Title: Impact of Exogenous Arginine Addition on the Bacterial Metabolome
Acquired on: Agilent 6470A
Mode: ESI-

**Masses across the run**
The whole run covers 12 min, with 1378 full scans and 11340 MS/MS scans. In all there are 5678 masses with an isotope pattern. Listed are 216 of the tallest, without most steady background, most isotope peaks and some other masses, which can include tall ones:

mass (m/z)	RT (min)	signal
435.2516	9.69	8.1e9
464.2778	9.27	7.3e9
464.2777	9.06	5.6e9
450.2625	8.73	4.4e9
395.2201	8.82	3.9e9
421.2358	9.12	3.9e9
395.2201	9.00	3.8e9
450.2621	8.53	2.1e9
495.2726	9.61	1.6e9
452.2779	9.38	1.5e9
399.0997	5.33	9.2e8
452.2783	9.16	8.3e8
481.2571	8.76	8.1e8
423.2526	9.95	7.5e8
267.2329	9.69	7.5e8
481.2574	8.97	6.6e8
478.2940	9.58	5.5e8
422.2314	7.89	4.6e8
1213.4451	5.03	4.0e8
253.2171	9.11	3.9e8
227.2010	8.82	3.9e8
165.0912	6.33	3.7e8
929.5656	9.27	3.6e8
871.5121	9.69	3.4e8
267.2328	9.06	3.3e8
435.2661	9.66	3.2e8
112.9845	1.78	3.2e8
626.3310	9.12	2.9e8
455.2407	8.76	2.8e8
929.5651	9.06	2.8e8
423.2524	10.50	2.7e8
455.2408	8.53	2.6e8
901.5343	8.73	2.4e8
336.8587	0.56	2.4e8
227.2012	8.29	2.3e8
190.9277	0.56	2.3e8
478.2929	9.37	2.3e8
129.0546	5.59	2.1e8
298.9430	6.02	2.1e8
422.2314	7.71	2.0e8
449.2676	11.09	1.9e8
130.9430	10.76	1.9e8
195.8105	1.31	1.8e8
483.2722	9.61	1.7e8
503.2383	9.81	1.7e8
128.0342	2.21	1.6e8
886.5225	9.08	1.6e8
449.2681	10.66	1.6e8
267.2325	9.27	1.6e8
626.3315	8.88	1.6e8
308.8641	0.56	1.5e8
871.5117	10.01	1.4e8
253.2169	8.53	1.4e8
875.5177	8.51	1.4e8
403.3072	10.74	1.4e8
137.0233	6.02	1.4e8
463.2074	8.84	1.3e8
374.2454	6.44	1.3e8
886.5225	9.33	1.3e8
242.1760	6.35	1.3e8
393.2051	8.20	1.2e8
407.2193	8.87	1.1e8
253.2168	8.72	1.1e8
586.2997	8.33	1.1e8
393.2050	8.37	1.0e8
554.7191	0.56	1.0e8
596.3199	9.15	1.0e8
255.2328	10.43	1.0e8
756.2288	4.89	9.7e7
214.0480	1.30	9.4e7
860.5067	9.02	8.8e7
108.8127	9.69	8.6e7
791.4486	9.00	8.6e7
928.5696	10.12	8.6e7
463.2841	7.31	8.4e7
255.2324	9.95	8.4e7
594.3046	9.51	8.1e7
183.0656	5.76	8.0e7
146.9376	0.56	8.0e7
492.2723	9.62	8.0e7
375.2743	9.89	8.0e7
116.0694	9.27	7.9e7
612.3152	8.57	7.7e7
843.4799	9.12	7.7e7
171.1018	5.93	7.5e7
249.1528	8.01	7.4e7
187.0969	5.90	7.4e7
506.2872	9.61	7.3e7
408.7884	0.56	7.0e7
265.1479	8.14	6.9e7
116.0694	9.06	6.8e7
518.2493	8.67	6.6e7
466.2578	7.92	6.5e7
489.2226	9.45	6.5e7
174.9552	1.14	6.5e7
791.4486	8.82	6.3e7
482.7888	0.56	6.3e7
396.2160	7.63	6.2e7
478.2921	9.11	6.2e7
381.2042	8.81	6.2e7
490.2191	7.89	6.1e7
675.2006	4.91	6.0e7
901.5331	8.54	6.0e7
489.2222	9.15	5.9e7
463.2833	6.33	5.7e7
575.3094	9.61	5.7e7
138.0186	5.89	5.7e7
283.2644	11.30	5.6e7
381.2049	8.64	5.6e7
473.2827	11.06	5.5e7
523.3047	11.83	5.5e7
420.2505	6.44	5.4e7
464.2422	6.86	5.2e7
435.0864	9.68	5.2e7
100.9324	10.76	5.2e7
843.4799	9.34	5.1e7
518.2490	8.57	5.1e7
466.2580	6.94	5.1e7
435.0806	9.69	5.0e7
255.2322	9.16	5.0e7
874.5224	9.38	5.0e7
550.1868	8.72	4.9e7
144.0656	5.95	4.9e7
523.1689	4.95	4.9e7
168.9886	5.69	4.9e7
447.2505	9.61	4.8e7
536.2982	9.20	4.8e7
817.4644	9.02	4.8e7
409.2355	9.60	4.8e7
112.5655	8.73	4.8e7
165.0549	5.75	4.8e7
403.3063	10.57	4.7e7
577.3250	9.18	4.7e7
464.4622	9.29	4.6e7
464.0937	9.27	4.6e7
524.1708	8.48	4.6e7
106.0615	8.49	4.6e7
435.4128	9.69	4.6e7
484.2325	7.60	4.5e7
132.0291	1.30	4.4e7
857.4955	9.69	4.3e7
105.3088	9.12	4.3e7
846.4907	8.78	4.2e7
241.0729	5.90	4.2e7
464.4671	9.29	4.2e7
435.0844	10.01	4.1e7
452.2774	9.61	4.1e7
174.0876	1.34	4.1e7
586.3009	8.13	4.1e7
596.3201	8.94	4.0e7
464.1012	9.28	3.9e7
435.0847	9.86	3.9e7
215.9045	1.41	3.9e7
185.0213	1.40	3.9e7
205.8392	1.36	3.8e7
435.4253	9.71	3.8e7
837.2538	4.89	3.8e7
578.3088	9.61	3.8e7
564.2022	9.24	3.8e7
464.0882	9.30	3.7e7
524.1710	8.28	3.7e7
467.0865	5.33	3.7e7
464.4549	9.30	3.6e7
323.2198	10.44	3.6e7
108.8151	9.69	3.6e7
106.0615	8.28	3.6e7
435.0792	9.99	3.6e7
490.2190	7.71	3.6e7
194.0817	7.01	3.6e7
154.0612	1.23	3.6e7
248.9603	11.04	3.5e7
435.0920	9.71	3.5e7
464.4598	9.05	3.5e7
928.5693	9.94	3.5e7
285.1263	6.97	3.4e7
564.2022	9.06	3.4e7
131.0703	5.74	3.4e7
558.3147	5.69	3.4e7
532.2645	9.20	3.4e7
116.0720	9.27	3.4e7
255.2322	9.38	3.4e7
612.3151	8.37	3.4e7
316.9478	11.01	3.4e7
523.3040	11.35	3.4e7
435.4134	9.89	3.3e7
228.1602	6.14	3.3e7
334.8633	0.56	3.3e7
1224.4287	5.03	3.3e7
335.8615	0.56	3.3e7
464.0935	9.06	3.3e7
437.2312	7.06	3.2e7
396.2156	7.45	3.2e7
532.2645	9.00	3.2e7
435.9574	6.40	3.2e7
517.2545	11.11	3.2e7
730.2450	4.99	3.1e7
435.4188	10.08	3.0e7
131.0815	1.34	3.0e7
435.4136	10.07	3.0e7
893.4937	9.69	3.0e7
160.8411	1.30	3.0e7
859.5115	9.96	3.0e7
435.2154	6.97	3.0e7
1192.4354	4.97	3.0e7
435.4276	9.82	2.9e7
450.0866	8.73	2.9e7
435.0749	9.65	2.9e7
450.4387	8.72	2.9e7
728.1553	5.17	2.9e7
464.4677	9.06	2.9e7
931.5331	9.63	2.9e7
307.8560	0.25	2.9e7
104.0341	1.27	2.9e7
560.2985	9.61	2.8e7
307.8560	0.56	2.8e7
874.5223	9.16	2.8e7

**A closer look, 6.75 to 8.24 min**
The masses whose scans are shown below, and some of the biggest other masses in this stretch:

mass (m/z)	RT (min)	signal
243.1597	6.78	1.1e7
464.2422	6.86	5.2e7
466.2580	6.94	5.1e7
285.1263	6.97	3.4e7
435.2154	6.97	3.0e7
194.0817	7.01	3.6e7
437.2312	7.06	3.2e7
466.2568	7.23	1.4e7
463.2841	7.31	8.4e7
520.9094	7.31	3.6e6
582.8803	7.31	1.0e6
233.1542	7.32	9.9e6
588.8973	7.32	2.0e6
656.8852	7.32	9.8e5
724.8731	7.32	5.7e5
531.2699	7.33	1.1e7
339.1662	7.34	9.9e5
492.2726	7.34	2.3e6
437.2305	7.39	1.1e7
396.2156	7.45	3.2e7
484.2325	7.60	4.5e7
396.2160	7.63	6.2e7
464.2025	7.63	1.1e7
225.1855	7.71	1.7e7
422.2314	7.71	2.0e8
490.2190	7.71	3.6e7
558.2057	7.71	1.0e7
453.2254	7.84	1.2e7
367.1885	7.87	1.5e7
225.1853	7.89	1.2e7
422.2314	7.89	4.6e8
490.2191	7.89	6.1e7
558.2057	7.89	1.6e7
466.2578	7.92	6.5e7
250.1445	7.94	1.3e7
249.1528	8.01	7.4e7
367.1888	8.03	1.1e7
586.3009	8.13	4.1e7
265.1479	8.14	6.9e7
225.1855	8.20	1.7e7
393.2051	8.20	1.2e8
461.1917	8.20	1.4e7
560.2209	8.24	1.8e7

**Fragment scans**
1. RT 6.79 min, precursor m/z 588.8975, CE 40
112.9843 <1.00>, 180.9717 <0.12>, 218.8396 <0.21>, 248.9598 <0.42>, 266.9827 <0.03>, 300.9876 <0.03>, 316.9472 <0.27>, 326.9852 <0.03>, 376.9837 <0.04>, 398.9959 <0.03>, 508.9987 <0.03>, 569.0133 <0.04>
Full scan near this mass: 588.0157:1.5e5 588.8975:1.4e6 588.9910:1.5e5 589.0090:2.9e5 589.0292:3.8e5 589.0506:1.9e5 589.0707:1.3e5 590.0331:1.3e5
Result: Reads as inorganic or metal-containing ion.

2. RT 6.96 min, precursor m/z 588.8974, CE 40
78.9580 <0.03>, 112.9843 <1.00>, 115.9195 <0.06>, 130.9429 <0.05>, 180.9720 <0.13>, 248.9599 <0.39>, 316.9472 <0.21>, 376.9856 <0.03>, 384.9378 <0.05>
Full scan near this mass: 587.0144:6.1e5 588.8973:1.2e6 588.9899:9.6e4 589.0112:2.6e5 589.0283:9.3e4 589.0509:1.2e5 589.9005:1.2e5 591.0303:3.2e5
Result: Reads as inorganic or metal-containing ion.

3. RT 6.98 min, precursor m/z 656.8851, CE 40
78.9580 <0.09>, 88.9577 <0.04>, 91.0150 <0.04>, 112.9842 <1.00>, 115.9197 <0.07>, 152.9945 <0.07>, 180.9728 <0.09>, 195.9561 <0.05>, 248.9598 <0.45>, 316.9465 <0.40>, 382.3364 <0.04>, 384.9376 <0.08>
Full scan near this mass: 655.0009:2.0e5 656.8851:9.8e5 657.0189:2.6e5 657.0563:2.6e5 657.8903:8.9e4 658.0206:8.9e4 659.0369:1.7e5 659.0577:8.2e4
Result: Reads as inorganic or metal-containing ion.

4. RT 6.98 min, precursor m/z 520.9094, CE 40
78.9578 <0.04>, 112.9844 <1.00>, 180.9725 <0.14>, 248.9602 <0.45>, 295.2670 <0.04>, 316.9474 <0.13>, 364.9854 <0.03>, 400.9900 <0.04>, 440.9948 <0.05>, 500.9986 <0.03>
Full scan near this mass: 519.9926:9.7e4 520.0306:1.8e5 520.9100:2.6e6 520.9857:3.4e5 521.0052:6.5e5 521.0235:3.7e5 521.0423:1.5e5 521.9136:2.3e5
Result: Reads as inorganic or metal-containing ion.

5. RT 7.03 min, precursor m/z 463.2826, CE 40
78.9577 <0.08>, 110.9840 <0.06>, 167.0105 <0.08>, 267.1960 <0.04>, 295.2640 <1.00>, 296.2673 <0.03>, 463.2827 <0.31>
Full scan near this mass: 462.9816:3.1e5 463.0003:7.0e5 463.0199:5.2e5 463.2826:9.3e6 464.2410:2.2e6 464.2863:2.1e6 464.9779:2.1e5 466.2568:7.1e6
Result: Ion C23H44O7P-, likely [M-H]- of C23H45O7P; structure open. Class: Glycerophospholipids.
Peak assignments: m/z 78.9577 O3P-; m/z 110.9840 CH4O4P-; m/z 167.0105 C4H8O5P-; m/z 267.1960 C16H27O3-; m/z 295.2640 C19H35O2-; m/z 463.2827 C23H44O7P- precursor

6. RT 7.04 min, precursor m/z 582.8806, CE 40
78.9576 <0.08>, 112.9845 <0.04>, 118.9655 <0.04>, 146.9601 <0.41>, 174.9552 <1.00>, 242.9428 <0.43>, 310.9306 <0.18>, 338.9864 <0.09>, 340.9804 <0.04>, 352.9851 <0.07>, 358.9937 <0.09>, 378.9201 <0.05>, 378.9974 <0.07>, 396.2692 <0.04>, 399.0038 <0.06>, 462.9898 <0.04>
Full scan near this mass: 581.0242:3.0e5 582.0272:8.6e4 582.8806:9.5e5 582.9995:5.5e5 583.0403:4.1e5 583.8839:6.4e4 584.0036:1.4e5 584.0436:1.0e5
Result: Reads as inorganic or metal-containing ion. The spectrum may be mixed.

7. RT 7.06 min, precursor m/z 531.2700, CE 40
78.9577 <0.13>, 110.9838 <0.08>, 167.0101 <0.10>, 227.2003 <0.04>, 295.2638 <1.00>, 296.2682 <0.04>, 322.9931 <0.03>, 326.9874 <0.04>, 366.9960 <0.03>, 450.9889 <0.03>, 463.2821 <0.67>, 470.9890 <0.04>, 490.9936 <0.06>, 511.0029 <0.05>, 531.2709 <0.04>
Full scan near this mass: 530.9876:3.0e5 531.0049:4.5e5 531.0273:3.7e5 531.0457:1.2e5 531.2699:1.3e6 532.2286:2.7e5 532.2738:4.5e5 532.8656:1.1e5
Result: Comes out with scan 5, and together they fit one molecule, C23H45O7P, as [M-H]- there and [M-H+HCOONa]- here. So this ion is probably C24H45NaO9P-.
Peak assignments: m/z 78.9577 O3P-; m/z 295.2638 C19H35O2-; m/z 463.2821 C23H44O7P- (loss of CHNaO2); m/z 531.2709 C24H45NaO9P- precursor

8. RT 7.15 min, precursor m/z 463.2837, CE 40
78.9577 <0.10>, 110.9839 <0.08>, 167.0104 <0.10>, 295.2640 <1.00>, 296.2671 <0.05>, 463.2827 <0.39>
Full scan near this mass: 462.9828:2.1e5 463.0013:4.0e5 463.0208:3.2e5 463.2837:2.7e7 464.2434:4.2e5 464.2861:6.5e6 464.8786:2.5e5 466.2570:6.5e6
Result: Ion C23H44O7P-, likely [M-H]- of C23H45O7P; structure open.
Peak assignments: m/z 78.9577 O3P-; m/z 110.9839 CH4O4P-; m/z 167.0104 C4H8O5P-; m/z 295.2640 C19H35O2-; m/z 463.2827 C23H44O7P- precursor

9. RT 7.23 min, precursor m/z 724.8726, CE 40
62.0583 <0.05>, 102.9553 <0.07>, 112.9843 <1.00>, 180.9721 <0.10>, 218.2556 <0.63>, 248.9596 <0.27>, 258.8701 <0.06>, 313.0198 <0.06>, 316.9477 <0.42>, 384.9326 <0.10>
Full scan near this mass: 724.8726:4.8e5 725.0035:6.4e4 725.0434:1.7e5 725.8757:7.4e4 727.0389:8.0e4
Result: Reads as salt cluster ion (C11H7O18F6Na8-).

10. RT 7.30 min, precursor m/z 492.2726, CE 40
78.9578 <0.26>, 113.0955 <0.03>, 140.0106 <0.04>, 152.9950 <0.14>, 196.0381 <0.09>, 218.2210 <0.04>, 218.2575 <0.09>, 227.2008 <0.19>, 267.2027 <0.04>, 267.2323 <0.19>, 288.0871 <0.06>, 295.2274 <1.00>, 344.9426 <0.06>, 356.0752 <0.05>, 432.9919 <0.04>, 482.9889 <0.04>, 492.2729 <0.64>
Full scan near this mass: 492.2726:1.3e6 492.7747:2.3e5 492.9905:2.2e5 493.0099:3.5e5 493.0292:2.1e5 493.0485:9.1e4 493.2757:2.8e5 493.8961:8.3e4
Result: Lipid PE 18:1 (C23H44NO8P, [M-H]-); chains and positions are not fixed.
Peak assignments: m/z 78.9578 O3P-; m/z 152.9950 C3H6O5P-; m/z 227.2008 C14H27O2-; m/z 267.2323 C17H31O2-; m/z 295.2274 C18H31O3-; m/z 492.2729 C23H43NO8P- precursor

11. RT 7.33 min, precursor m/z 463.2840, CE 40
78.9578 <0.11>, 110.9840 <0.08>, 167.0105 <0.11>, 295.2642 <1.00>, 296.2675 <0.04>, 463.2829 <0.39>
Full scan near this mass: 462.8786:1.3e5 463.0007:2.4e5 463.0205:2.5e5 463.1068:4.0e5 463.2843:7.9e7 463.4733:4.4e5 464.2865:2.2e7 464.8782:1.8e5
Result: Ion C23H44O7P-, likely [M-H]- of C23H45O7P; structure open.
Peak assignments: m/z 78.9578 O3P-; m/z 110.9840 CH4O4P-; m/z 167.0105 C4H8O5P-; m/z 295.2642 C19H35O2-; m/z 463.2829 C23H44O7P- precursor

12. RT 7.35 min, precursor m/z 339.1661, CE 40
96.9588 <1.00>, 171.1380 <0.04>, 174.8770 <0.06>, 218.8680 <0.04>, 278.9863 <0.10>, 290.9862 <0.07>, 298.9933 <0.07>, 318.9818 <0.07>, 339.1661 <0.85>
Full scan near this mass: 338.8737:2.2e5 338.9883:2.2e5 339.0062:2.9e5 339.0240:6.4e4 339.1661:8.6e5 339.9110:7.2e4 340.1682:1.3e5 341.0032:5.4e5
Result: Ion C15H31O4S2-, likely [M-H]- of C15H32O4S2; structure open. Class: Organic sulfuric acids and derivatives. The spectrum may be mixed.
Candidates for C15H32O4S2 [M-H]-, with the chance of each: CCCCCCCCCCCCSCCCOS(=O)(=O)O (in silico) (0.19); not listed (0.81)
Peak assignments: m/z 96.9588 HO4S-; m/z 171.1380 C10H19O2-; m/z 339.1661 C15H31O4S2- precursor

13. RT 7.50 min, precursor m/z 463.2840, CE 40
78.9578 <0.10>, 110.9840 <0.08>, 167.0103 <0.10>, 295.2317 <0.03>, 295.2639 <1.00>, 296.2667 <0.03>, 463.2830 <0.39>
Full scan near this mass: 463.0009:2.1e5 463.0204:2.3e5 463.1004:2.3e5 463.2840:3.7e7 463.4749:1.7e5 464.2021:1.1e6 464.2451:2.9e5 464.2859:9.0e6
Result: Ion C23H44O7P-, likely [M-H]- of C23H45O7P; structure open.
Peak assignments: m/z 78.9578 O3P-; m/z 110.9840 CH4O4P-; m/z 167.0103 C4H8O5P-; m/z 295.2639 C19H35O2-; m/z 463.2830 C23H44O7P- precursor

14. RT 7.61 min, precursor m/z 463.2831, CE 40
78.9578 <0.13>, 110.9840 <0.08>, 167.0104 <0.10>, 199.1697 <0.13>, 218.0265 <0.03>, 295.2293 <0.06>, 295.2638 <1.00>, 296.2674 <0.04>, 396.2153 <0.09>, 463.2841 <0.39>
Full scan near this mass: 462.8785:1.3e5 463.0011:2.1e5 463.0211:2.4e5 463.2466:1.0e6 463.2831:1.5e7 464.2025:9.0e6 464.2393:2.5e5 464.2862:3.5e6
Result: Ion C23H44O7P-, likely [M-H]- of C23H45O7P; structure open. Class: Glycerophospholipids.
Peak assignments: m/z 78.9578 O3P-; m/z 110.9840 CH4O4P-; m/z 167.0104 C4H8O5P-; m/z 199.1697 C12H23O2-; m/z 295.2638 C19H35O2-; m/z 463.2841 C23H44O7P- precursor

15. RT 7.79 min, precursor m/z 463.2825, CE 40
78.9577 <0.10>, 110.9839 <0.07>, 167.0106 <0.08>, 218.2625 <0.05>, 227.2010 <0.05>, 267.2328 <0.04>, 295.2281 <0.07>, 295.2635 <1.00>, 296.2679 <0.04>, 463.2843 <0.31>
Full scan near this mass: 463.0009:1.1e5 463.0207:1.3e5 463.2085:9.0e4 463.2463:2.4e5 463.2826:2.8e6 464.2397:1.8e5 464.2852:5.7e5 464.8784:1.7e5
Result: Ion C23H44O7P-, likely [M-H]- of C23H45O7P; structure open. Class: Glycerophospholipids.
Peak assignments: m/z 78.9577 O3P-; m/z 110.9839 CH4O4P-; m/z 167.0106 C4H8O5P-; m/z 227.2010 C14H27O2-; m/z 295.2635 C19H35O2-; m/z 463.2843 C23H44O7P- precursor

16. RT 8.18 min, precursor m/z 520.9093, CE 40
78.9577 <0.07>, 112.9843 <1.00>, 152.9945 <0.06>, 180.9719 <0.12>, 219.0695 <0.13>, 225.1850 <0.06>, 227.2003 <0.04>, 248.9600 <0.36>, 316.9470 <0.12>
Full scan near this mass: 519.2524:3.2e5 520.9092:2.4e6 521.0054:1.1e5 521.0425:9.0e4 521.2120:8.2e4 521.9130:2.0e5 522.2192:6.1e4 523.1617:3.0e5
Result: Reads as inorganic or metal-containing ion.

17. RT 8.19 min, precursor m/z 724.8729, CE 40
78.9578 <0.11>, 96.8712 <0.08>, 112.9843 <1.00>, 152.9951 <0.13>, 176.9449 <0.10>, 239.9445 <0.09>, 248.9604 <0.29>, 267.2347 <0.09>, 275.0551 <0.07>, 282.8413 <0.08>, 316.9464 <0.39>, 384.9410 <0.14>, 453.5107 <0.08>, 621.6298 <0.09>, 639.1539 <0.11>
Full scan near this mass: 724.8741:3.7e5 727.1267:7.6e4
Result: Reads as salt cluster ion (C11H7O18F6Na8-).

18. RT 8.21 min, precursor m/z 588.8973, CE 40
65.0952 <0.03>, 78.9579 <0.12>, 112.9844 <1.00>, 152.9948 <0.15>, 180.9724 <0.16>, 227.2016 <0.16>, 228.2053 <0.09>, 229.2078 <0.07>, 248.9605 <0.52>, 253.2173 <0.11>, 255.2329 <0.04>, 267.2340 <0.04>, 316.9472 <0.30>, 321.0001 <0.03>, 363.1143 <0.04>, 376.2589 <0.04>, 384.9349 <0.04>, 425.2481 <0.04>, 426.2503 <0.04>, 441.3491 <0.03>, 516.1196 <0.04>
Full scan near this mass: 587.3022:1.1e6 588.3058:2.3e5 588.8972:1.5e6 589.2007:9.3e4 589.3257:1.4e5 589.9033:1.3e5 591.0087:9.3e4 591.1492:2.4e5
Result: Reads as inorganic or metal-containing ion.

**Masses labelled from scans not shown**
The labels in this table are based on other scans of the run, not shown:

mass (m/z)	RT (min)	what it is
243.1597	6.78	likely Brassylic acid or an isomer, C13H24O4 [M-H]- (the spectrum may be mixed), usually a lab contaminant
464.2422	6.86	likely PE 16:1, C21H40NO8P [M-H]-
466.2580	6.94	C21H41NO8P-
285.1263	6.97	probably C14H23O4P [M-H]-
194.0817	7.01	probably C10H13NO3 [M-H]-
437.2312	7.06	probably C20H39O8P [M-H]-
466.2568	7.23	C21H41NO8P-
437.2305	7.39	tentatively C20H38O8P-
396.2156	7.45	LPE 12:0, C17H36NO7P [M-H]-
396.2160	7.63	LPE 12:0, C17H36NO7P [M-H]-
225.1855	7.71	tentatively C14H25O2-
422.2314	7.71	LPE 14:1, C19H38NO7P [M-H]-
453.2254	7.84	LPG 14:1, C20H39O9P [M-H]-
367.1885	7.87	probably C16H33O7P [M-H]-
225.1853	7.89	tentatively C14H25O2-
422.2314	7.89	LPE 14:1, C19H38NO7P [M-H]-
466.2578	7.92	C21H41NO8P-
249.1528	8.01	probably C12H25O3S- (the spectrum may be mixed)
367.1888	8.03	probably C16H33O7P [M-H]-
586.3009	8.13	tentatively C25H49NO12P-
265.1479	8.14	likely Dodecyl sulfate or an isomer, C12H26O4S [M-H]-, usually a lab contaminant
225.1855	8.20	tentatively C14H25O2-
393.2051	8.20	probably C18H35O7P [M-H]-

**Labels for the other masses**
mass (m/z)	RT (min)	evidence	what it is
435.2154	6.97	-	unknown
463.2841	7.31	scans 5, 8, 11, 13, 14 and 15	probably C23H45O7P [M-H]-
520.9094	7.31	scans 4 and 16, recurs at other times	probably an inorganic or metal-containing ion (perhaps background, or a peak's tail)
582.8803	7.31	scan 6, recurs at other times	probably an inorganic or metal-containing ion (perhaps background, or a peak's tail)
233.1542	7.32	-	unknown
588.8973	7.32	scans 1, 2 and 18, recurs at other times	probably an inorganic or metal-containing ion (perhaps background, or a peak's tail)
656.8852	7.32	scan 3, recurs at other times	probably an inorganic or metal-containing ion (perhaps background, or a peak's tail)
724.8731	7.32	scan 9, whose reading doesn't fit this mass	unknown
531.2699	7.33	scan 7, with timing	probably [M-H+HCOONa]- of the molecule that gives 463.2841 (C23H45O7P)
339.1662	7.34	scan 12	probably C15H32O4S2 [M-H]- (the spectrum may be mixed)
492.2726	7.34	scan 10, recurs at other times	PE 18:1, C23H44NO8P [M-H]- (perhaps background, or a peak's tail)
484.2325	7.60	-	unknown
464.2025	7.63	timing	probably [M-H+HCOONa]- of the molecule that gives 396.2160 (LPE 12:0)
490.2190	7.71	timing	probably [M-H+HCOONa]- of the molecule that gives 422.2314 (LPE 14:1)
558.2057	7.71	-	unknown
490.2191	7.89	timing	probably [M-H+HCOONa]- of the molecule that gives 422.2314 (LPE 14:1)
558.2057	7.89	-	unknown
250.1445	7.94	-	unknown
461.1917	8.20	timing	probably [M-H+HCOONa]- of the molecule that gives 393.2051 (C18H35O7P)
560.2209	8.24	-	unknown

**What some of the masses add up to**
- At 7.31 min, 2 masses probably come from one molecule, C23H45O7P: 463.2841 [M-H]- and 531.2699 [M-H+HCOONa]-.
- At 7.63 min, 2 masses probably come from one molecule, LPE 12:0 (C17H36NO7P): 396.2160 [M-H]- and 464.2025 [M-H+HCOONa]-.
- At 7.71 min, 2 masses probably come from one molecule, LPE 14:1 (C19H38NO7P): 422.2314 [M-H]- and 490.2190 [M-H+HCOONa]-.
- At 7.89 min, 2 masses probably come from one molecule, LPE 14:1 (C19H38NO7P): 422.2314 [M-H]- and 490.2191 [M-H+HCOONa]-.
- At 8.20 min, 2 masses probably come from one molecule, C18H35O7P: 393.2051 [M-H]- and 461.1917 [M-H+HCOONa]-.